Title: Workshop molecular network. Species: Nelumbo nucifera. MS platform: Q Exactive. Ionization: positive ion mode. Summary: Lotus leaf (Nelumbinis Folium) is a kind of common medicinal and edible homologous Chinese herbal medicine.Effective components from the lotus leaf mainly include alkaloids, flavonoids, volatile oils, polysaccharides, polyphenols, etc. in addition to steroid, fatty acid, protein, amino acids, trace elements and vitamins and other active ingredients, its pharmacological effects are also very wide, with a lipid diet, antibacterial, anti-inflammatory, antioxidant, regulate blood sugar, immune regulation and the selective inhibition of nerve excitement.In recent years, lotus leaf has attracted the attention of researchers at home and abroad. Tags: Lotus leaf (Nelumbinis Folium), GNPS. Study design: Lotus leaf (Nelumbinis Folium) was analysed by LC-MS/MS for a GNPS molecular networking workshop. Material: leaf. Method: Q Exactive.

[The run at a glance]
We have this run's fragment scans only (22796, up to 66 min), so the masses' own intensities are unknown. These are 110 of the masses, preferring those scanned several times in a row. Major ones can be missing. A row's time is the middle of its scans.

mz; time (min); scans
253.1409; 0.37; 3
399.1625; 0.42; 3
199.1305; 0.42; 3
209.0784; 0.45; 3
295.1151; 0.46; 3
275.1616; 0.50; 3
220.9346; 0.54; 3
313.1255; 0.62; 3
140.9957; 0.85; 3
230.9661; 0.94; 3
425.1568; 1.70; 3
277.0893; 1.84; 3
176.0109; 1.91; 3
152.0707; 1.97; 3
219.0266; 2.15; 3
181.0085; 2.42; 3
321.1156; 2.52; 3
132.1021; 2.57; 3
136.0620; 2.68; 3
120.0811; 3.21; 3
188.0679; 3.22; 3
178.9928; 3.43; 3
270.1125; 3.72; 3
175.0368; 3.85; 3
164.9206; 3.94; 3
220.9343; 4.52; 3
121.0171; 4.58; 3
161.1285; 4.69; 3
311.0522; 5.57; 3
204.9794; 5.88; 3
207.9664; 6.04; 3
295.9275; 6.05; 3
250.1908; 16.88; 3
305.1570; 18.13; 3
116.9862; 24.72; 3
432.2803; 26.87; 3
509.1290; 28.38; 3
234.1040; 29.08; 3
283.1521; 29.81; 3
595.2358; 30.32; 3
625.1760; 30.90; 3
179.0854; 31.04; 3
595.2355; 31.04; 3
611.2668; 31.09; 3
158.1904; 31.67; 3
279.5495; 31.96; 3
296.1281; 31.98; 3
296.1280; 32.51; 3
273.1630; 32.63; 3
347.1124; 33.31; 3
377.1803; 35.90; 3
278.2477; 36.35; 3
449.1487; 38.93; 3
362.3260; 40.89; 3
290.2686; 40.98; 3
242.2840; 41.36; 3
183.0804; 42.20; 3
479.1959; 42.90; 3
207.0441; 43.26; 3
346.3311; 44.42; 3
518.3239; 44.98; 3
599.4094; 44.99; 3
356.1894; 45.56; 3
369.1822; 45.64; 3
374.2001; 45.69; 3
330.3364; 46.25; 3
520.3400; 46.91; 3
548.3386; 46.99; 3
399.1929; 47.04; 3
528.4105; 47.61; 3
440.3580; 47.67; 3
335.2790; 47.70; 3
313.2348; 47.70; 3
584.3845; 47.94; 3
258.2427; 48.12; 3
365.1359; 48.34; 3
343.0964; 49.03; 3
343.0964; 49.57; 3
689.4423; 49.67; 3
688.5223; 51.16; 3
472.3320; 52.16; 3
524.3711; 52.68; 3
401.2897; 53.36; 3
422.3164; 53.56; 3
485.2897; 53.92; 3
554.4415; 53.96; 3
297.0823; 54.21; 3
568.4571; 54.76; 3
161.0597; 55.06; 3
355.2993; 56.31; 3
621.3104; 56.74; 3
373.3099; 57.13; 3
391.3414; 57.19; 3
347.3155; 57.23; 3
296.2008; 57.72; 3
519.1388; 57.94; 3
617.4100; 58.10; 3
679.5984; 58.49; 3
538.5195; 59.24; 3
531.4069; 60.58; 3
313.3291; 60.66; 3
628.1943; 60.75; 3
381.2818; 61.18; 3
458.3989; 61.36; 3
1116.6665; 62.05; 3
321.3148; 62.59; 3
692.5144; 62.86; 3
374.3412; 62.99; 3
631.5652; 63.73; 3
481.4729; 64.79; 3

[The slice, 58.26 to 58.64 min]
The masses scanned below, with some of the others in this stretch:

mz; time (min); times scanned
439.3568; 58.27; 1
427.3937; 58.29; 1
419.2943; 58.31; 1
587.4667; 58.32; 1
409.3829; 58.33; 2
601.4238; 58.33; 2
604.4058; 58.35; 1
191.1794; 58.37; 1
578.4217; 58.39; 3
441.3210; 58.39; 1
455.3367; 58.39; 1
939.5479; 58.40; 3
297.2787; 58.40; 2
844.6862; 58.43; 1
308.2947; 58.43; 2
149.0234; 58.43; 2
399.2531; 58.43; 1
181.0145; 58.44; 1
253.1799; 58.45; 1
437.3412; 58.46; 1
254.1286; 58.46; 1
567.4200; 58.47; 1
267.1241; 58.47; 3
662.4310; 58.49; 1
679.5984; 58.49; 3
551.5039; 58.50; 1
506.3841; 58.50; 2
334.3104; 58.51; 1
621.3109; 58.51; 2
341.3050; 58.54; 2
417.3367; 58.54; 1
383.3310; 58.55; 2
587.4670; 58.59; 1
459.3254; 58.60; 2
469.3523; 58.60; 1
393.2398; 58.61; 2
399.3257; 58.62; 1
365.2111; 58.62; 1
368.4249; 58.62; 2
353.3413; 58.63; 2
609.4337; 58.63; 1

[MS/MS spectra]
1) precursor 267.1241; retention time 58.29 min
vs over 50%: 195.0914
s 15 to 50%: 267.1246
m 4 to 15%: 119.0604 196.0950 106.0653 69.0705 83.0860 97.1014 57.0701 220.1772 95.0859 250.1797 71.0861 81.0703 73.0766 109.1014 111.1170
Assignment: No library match. Candidate ion formulas, none certain: C15H15N4O+ 0.56. The first would be C15H14N4O as [M+H]+. If C15H15N4O+: peaks explained: 195.0914 C13H11N2+, 119.0604 C7H7N2+, 106.0653 C7H8N+, 95.0859 C7H11+, 81.0703 C6H9+, 73.0766 C3H9N2+, 69.0705 C5H9+, 57.0701 C4H9+.

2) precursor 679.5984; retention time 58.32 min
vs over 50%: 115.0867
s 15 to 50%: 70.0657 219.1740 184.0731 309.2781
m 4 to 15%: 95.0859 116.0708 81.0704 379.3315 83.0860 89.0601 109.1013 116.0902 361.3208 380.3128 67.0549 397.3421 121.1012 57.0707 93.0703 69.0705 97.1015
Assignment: Tentatively CCCCCCCCC=CCCCCCCCC(=O)OC(CCCCCCCCC)CCCCCCCC(=O)NC(CCCN)C(=O)O or a related isomer (C41H78N2O5, [M+H]+). Class: Carboxylic acids and derivatives.
Peak assignments: 397.3421 = C23H45N2O3+; 379.3315 = C23H43N2O2+; 361.3208 = C23H41N2O+; 219.1740 = C15H23O+; 121.1012 = C9H13+; 116.0708 = C5H10NO2+; 115.0867 = C5H11N2O+; 109.1013 = C8H13+; 97.1015 = C7H13+; 95.0859 = C7H11+; 93.0703 = C7H9+; 83.0860 = C6H11+; 81.0704 = C6H9+; 70.0657 = C4H8N+; 69.0705 = C5H9+; 67.0549 = C5H7+; 57.0707 = C4H9+

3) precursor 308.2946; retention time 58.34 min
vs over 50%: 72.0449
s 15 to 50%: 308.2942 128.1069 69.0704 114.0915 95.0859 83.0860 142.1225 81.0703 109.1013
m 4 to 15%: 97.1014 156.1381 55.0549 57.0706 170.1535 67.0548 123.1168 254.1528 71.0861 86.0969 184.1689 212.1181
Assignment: A weak lead: FA 18:2 amide of dimethylamine, C20H37NO, [M+H]+.
Peak assignments: 308.2942 = C20H38NO+ precursor; 184.1689 = C11H22NO+; 170.1535 = C10H20NO+; 156.1381 = C9H18NO+; 142.1225 = C8H16NO+; 128.1069 = C7H14NO+; 123.1168 = C9H15+; 114.0915 = C6H12NO+; 109.1013 = C8H13+; 97.1014 = C7H13+; 95.0859 = C7H11+; 86.0969 = C5H12N+; 83.0860 = C6H11+; 81.0703 = C6H9+; 72.0449 = C3H6NO+; 71.0861 = C5H11+; 69.0704 = C5H9+; 67.0548 = C5H7+; 57.0706 = C4H9+; 55.0549 = C4H7+

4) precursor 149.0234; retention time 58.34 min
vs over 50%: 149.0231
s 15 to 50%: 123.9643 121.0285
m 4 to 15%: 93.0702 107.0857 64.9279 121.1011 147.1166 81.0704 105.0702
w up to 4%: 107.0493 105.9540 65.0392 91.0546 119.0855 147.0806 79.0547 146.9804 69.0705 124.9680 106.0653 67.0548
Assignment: Ion formula probably C8H5O3+.

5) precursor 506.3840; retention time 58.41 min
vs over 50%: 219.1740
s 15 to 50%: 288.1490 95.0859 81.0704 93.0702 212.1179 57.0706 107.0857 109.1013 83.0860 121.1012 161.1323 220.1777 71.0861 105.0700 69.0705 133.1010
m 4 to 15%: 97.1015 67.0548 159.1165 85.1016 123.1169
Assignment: Likely formula C30H48O5 ([M+NH4]+, ion C30H52NO5+).
Peak assignments: 219.1740 = C15H23O+; 161.1323 = C12H17+; 159.1165 = C12H15+; 133.1010 = C10H13+; 123.1169 = C9H15+; 121.1012 = C9H13+; 109.1013 = C8H13+; 107.0857 = C8H11+; 105.0700 = C8H9+; 97.1015 = C7H13+; 95.0859 = C7H11+; 93.0702 = C7H9+; 85.1016 = C6H13+; 83.0860 = C6H11+; 81.0704 = C6H9+; 71.0861 = C5H11+; 69.0705 = C5H9+; 67.0548 = C5H7+; 57.0706 = C4H9+

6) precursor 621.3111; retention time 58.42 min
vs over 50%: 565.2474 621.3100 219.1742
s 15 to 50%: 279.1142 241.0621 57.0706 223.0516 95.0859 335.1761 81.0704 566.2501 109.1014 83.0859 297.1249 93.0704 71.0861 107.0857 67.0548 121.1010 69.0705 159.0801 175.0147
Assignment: Ion formula probably C33H51O7P2+. This spectrum alone may not be enough to confirm it.
Peak assignments: 621.3100 = C33H51O7P2+ precursor; 565.2474 = C29H43O7P2+ (loss of C4H8); 335.1761 = C12H33O6P2+; 297.1249 = C15H22O4P+; 279.1142 = C15H20O3P+; 241.0621 = C11H14O4P+; 223.0516 = C11H12O3P+; 219.1742 = C15H23O+; 175.0147 = C6H8O4P+; 159.0801 = C11H11O+; 121.1010 = C9H13+; 109.1014 = C8H13+; 107.0857 = C8H11+; 95.0859 = C7H11+; 93.0704 = C7H9+; 83.0859 = C6H11+; 81.0704 = C6H9+; 71.0861 = C5H11+; 69.0705 = C5H9+; 67.0548 = C5H7+; 57.0706 = C4H9+

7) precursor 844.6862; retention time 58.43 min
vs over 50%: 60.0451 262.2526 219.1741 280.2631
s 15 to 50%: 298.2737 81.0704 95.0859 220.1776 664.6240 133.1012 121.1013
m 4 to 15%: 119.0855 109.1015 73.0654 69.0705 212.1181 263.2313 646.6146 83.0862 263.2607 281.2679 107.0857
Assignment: A weak lead: HexCer 42:1;O4, C48H93NO10, [M+H]+.
Peak assignments: 664.6240 = C42H82NO4+; 646.6146 = C42H80NO3+; 298.2737 = C18H36NO2+; 280.2631 = C18H34NO+; 262.2526 = C18H32N+; 219.1741 = C15H23O+; 133.1012 = C10H13+; 121.1013 = C9H13+; 119.0855 = C9H11+; 109.1015 = C8H13+; 107.0857 = C8H11+; 95.0859 = C7H11+; 83.0862 = C6H11+; 81.0704 = C6H9+; 73.0654 = C4H9O+; 69.0705 = C5H9+; 60.0451 = C2H6NO+

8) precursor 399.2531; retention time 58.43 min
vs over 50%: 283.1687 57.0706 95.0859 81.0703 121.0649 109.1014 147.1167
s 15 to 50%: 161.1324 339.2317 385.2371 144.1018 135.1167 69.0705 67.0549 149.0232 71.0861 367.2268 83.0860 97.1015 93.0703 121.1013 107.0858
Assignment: Ion formula probably C25H35O4+.
Peak assignments: 385.2371 = C24H33O4+ (loss of CH2); 367.2268 = C24H31O3+ (loss of CH4O); 339.2317 = C23H31O2+ (loss of C2H4O2); 283.1687 = C19H23O2+; 161.1324 = C12H17+; 149.0232 = C8H5O3+; 147.1167 = C11H15+; 135.1167 = C10H15+; 121.1013 = C9H13+; 121.0649 = C8H9O+; 109.1014 = C8H13+; 107.0858 = C8H11+; 97.1015 = C7H13+; 95.0859 = C7H11+; 93.0703 = C7H9+; 83.0860 = C6H11+; 81.0703 = C6H9+; 71.0861 = C5H11+; 69.0705 = C5H9+; 67.0549 = C5H7+; 57.0706 = C4H9+
Possible structures for C25H36O5 [M+H-H2O]+ (probability): manoalide, CC(=CCCC1=CCC(C2=CC(=O)OC2O)OC1O)CCC1=C(C)CCCC1(C)C 0.21; something else 0.79

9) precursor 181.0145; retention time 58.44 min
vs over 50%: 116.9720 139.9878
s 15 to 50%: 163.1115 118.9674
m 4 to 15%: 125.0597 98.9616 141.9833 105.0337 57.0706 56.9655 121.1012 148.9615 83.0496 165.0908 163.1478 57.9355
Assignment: Reads as inorganic or metal-containing ion.

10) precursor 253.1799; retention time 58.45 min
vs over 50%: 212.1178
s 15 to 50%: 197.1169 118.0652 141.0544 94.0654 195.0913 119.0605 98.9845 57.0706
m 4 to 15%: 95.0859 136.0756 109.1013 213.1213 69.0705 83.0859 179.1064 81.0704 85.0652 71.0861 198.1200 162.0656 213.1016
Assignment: Likely formula C15H24O3 ([M+H]+, ion C15H25O3+). Some main peaks are unassigned, so the spectrum may be mixed.

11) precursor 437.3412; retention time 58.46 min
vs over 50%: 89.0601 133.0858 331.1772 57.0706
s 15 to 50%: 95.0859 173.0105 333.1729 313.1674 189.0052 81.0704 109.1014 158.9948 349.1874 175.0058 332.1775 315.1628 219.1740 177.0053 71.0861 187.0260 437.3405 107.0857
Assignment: Ion formula probably C30H45O2+. Some main peaks are unassigned, so the spectrum may be mixed.

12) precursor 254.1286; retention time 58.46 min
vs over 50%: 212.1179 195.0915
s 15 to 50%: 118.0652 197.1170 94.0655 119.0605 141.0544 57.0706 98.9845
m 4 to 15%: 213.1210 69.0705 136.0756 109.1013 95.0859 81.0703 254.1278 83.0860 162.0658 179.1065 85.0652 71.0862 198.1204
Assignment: Likely formula C15H15N3O ([M+H]+, ion C15H16N3O+).
Peak assignments: 254.1278 = C15H16N3O+ precursor; 212.1179 = C13H14N3+ (loss of C2H2O); 195.0915 = C13H11N2+ (loss of C2H5NO); 162.0658 = C8H8N3O+ (loss of C7H8); 136.0756 = C8H10NO+; 119.0605 = C7H7N2+; 118.0652 = C8H8N+; 95.0859 = C7H11+; 94.0655 = C6H8N+; 85.0652 = C5H9O+; 83.0860 = C6H11+; 81.0703 = C6H9+; 71.0862 = C5H11+; 69.0705 = C5H9+; 57.0706 = C4H9+
Possible structures for C15H15N3O [M+H]+ (probability): N-(N,N'-diphenylcarbamimidoyl)acetamide, CC(=O)NC(=Nc1ccccc1)Nc1ccccc1 0.13; CC(=O)N(C(N)=Nc1ccccc1)c1ccccc1 (in silico) 0.04; something else 0.83

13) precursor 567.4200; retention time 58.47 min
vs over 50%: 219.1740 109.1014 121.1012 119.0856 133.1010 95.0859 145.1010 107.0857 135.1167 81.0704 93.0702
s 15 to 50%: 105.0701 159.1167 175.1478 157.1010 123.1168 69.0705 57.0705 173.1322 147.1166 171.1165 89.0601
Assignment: Likely formula C40H54O2 ([M+H]+, ion C40H55O2+). Class: Prenol lipids.
Peak assignments: 219.1740 = C15H23O+; 175.1478 = C13H19+; 173.1322 = C13H17+; 171.1165 = C13H15+; 159.1167 = C12H15+; 157.1010 = C12H13+; 147.1166 = C11H15+; 145.1010 = C11H13+; 135.1167 = C10H15+; 133.1010 = C10H13+; 123.1168 = C9H15+; 121.1012 = C9H13+; 119.0856 = C9H11+; 109.1014 = C8H13+; 107.0857 = C8H11+; 105.0701 = C8H9+; 95.0859 = C7H11+; 93.0702 = C7H9+; 81.0704 = C6H9+; 69.0705 = C5H9+; 57.0705 = C4H9+

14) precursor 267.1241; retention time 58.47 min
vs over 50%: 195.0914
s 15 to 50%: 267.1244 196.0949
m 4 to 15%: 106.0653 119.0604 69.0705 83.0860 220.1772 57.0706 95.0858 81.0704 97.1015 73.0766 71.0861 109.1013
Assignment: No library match. Candidate ion formulas, none certain: C15H15N4O+ 0.63. The first would be C15H14N4O as [M+H]+. If C15H15N4O+: peaks explained: 195.0914 C13H11N2+, 119.0604 C7H7N2+, 106.0653 C7H8N+, 95.0858 C7H11+, 81.0704 C6H9+, 73.0766 C3H9N2+, 69.0705 C5H9+, 57.0706 C4H9+.

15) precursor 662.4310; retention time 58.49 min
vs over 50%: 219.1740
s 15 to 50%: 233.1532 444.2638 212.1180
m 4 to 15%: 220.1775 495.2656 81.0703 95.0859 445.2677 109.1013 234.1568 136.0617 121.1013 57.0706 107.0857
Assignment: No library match. No formula scored well. By mass alone: 136.0617 C5H6N5+, 109.1013 C8H13+, 95.0859 C7H11+, 81.0703 C6H9+.

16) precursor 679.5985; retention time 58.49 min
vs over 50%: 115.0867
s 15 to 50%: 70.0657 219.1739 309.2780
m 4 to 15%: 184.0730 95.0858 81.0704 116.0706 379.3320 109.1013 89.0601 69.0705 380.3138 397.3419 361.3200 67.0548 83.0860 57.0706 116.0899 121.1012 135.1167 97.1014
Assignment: Tentatively CCCCCCCCC=CCCCCCCCC(=O)OC(CCCCCCCCC)CCCCCCCC(=O)NC(CCCN)C(=O)O or a related isomer (C41H78N2O5, [M+H]+). Class: Carboxylic acids and derivatives.
Peak assignments: 397.3419 = C23H45N2O3+; 379.3320 = C23H43N2O2+; 219.1739 = C15H23O+; 135.1167 = C10H15+; 121.1012 = C9H13+; 116.0706 = C5H10NO2+; 115.0867 = C5H11N2O+; 109.1013 = C8H13+; 97.1014 = C7H13+; 95.0858 = C7H11+; 83.0860 = C6H11+; 81.0704 = C6H9+; 70.0657 = C4H8N+; 69.0705 = C5H9+; 67.0548 = C5H7+; 57.0706 = C4H9+

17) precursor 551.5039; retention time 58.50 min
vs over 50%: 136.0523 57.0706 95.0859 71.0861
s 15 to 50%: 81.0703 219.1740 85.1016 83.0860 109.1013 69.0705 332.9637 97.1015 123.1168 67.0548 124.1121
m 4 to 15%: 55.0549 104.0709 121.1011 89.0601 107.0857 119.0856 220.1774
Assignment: Ion formula probably C35H67O4+.
Peak assignments: 219.1740 = C15H23O+; 136.0523 = C8H8O2+•; 123.1168 = C9H15+; 121.1011 = C9H13+; 119.0856 = C9H11+; 109.1013 = C8H13+; 107.0857 = C8H11+; 97.1015 = C7H13+; 95.0859 = C7H11+; 85.1016 = C6H13+; 83.0860 = C6H11+; 81.0703 = C6H9+; 71.0861 = C5H11+; 69.0705 = C5H9+; 67.0548 = C5H7+; 57.0706 = C4H9+; 55.0549 = C4H7+

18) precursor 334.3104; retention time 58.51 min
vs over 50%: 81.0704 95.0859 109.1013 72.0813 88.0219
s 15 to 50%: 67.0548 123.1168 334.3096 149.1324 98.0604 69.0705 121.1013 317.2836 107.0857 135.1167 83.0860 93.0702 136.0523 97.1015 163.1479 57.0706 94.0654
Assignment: The ion is C22H40NO+.
Peak assignments: 334.3096 = C22H40NO+ precursor; 317.2836 = C22H37O+ (loss of NH3); 163.1479 = C12H19+; 149.1324 = C11H17+; 135.1167 = C10H15+; 123.1168 = C9H15+; 121.1013 = C9H13+; 109.1013 = C8H13+; 107.0857 = C8H11+; 98.0604 = C5H8NO+; 97.1015 = C7H13+; 95.0859 = C7H11+; 94.0654 = C6H8N+; 93.0702 = C7H9+; 83.0860 = C6H11+; 81.0704 = C6H9+; 72.0813 = C4H10N+; 69.0705 = C5H9+; 67.0548 = C5H7+; 57.0706 = C4H9+

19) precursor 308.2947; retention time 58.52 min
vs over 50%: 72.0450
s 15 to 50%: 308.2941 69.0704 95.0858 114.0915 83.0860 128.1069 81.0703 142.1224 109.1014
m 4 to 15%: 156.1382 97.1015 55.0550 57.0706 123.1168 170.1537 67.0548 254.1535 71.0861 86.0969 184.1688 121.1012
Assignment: A weak lead: FA 18:2 amide of dimethylamine, C20H37NO, [M+H]+.
Peak assignments: 308.2941 = C20H38NO+ precursor; 184.1688 = C11H22NO+; 170.1537 = C10H20NO+; 156.1382 = C9H18NO+; 142.1224 = C8H16NO+; 128.1069 = C7H14NO+; 123.1168 = C9H15+; 121.1012 = C9H13+; 114.0915 = C6H12NO+; 109.1014 = C8H13+; 97.1015 = C7H13+; 95.0858 = C7H11+; 86.0969 = C5H12N+; 83.0860 = C6H11+; 81.0703 = C6H9+; 72.0450 = C3H6NO+; 71.0861 = C5H11+; 69.0704 = C5H9+; 67.0548 = C5H7+; 57.0706 = C4H9+; 55.0550 = C4H7+

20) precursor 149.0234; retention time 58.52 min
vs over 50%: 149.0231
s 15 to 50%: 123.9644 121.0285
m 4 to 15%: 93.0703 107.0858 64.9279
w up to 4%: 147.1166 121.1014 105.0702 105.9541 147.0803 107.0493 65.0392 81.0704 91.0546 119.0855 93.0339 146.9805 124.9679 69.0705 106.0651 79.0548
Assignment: Ion formula probably C8H5O3+. Possibly formed in the source.

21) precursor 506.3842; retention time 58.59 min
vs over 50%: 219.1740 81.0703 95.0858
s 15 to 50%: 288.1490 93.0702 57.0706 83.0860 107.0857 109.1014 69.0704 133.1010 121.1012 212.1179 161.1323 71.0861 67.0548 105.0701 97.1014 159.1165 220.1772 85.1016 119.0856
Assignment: The ion is C30H52NO5+.
Peak assignments: 219.1740 = C15H23O+; 161.1323 = C12H17+; 159.1165 = C12H15+; 133.1010 = C10H13+; 121.1012 = C9H13+; 119.0856 = C9H11+; 109.1014 = C8H13+; 107.0857 = C8H11+; 105.0701 = C8H9+; 97.1014 = C7H13+; 95.0858 = C7H11+; 93.0702 = C7H9+; 85.1016 = C6H13+; 83.0860 = C6H11+; 81.0703 = C6H9+; 71.0861 = C5H11+; 69.0704 = C5H9+; 67.0548 = C5H7+; 57.0706 = C4H9+

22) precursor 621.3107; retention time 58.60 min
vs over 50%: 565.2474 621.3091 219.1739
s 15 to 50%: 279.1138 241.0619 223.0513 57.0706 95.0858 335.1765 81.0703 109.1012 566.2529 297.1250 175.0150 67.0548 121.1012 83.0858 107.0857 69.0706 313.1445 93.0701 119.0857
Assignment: Ion formula probably C33H51O7P2+. This spectrum alone may not be enough to confirm it.
Peak assignments: 621.3091 = C33H51O7P2+ precursor; 565.2474 = C29H43O7P2+ (loss of C4H8); 335.1765 = C19H28O3P+; 313.1445 = C19H21O4+; 297.1250 = C15H22O4P+; 279.1138 = C15H20O3P+; 241.0619 = C11H14O4P+; 223.0513 = C11H12O3P+; 219.1739 = C15H23O+; 175.0150 = C6H8O4P+; 121.1012 = C9H13+; 119.0857 = C9H11+; 109.1012 = C8H13+; 107.0857 = C8H11+; 95.0858 = C7H11+; 93.0701 = C7H9+; 83.0858 = C6H11+; 81.0703 = C6H9+; 69.0706 = C5H9+; 67.0548 = C5H7+; 57.0706 = C4H9+
Possible structures for C33H50O7P2 [M+H]+ (probability): CC(C)(C)c1ccc(OP2(=O)OCC3(CO2)COP(=O)(c2ccc(C(C)(C)C)cc2C(C)(C)C)OC3)c(C(C)(C)C)c1 (in silico) 0.05; CC(C)(C)c1ccc(OP2OCC3(CO2)COP(=O)(Oc2ccc(C(C)(C)C)cc2C(C)(C)C)OC3)c(C(C)(C)C)c1 0.05; something else 0.90

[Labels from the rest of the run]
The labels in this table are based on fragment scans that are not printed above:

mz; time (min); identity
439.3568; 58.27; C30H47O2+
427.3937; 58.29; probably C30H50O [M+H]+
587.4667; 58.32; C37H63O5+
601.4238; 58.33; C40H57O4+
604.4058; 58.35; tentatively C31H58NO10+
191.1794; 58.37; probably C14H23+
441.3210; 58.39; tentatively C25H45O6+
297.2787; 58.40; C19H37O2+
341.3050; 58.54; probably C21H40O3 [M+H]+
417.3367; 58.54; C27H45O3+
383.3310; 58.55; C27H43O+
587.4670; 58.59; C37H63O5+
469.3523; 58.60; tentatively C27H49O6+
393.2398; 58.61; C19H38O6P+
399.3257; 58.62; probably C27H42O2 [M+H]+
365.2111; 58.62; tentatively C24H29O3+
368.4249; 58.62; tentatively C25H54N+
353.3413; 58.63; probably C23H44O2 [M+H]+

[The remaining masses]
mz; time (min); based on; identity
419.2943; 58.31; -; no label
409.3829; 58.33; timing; probably [M+H-H2O]+ of the molecule that gives 427.3937 (C30H50O)
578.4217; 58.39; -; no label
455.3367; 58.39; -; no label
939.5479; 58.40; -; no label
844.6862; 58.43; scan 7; tentatively HexCer 42:1;O4, C48H93NO10 [M+H]+
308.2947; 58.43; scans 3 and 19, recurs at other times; tentatively FA 18:2 amide of dimethylamine, C20H37NO [M+H]+ (perhaps background, or a peak's tail)
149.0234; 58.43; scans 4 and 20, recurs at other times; tentatively C8H5O3+ (perhaps background, or a peak's tail)
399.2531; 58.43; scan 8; tentatively C25H35O4+
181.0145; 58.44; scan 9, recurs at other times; probably an inorganic or metal-containing ion (perhaps background, or a peak's tail)
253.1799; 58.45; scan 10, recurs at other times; probably C15H24O3 [M+H]+ (the spectrum may be mixed) (perhaps background, or a peak's tail)
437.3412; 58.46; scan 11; tentatively C30H45O2+ (the spectrum may be mixed)
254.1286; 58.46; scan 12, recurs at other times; probably C15H15N3O [M+H]+ (perhaps background, or a peak's tail)
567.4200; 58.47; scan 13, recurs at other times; probably C40H54O2 [M+H]+ (perhaps background, or a peak's tail)
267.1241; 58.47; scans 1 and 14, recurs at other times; no label (perhaps background, or a peak's tail)
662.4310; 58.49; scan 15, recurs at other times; no label (perhaps background, or a peak's tail)
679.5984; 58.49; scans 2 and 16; tentatively CCCCCCCCC=CCCCCCCCC(=O)OC(CCCCCCCCC)CCCCCCCC(=O)NC(CCCN)C(=O)O or an isomer, C41H78N2O5 [M+H]+
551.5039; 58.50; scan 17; tentatively C35H67O4+
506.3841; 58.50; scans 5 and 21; probably C30H48O5 [M+NH4]+
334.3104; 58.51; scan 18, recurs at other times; C22H40NO+ (perhaps background, or a peak's tail)
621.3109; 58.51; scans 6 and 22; tentatively C33H51O7P2+
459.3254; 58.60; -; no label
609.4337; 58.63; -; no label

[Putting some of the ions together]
- At 58.29 min, 2 masses probably come from one molecule, C30H50O: 427.3937 [M+H]+ and 409.3829 [M+H-H2O]+.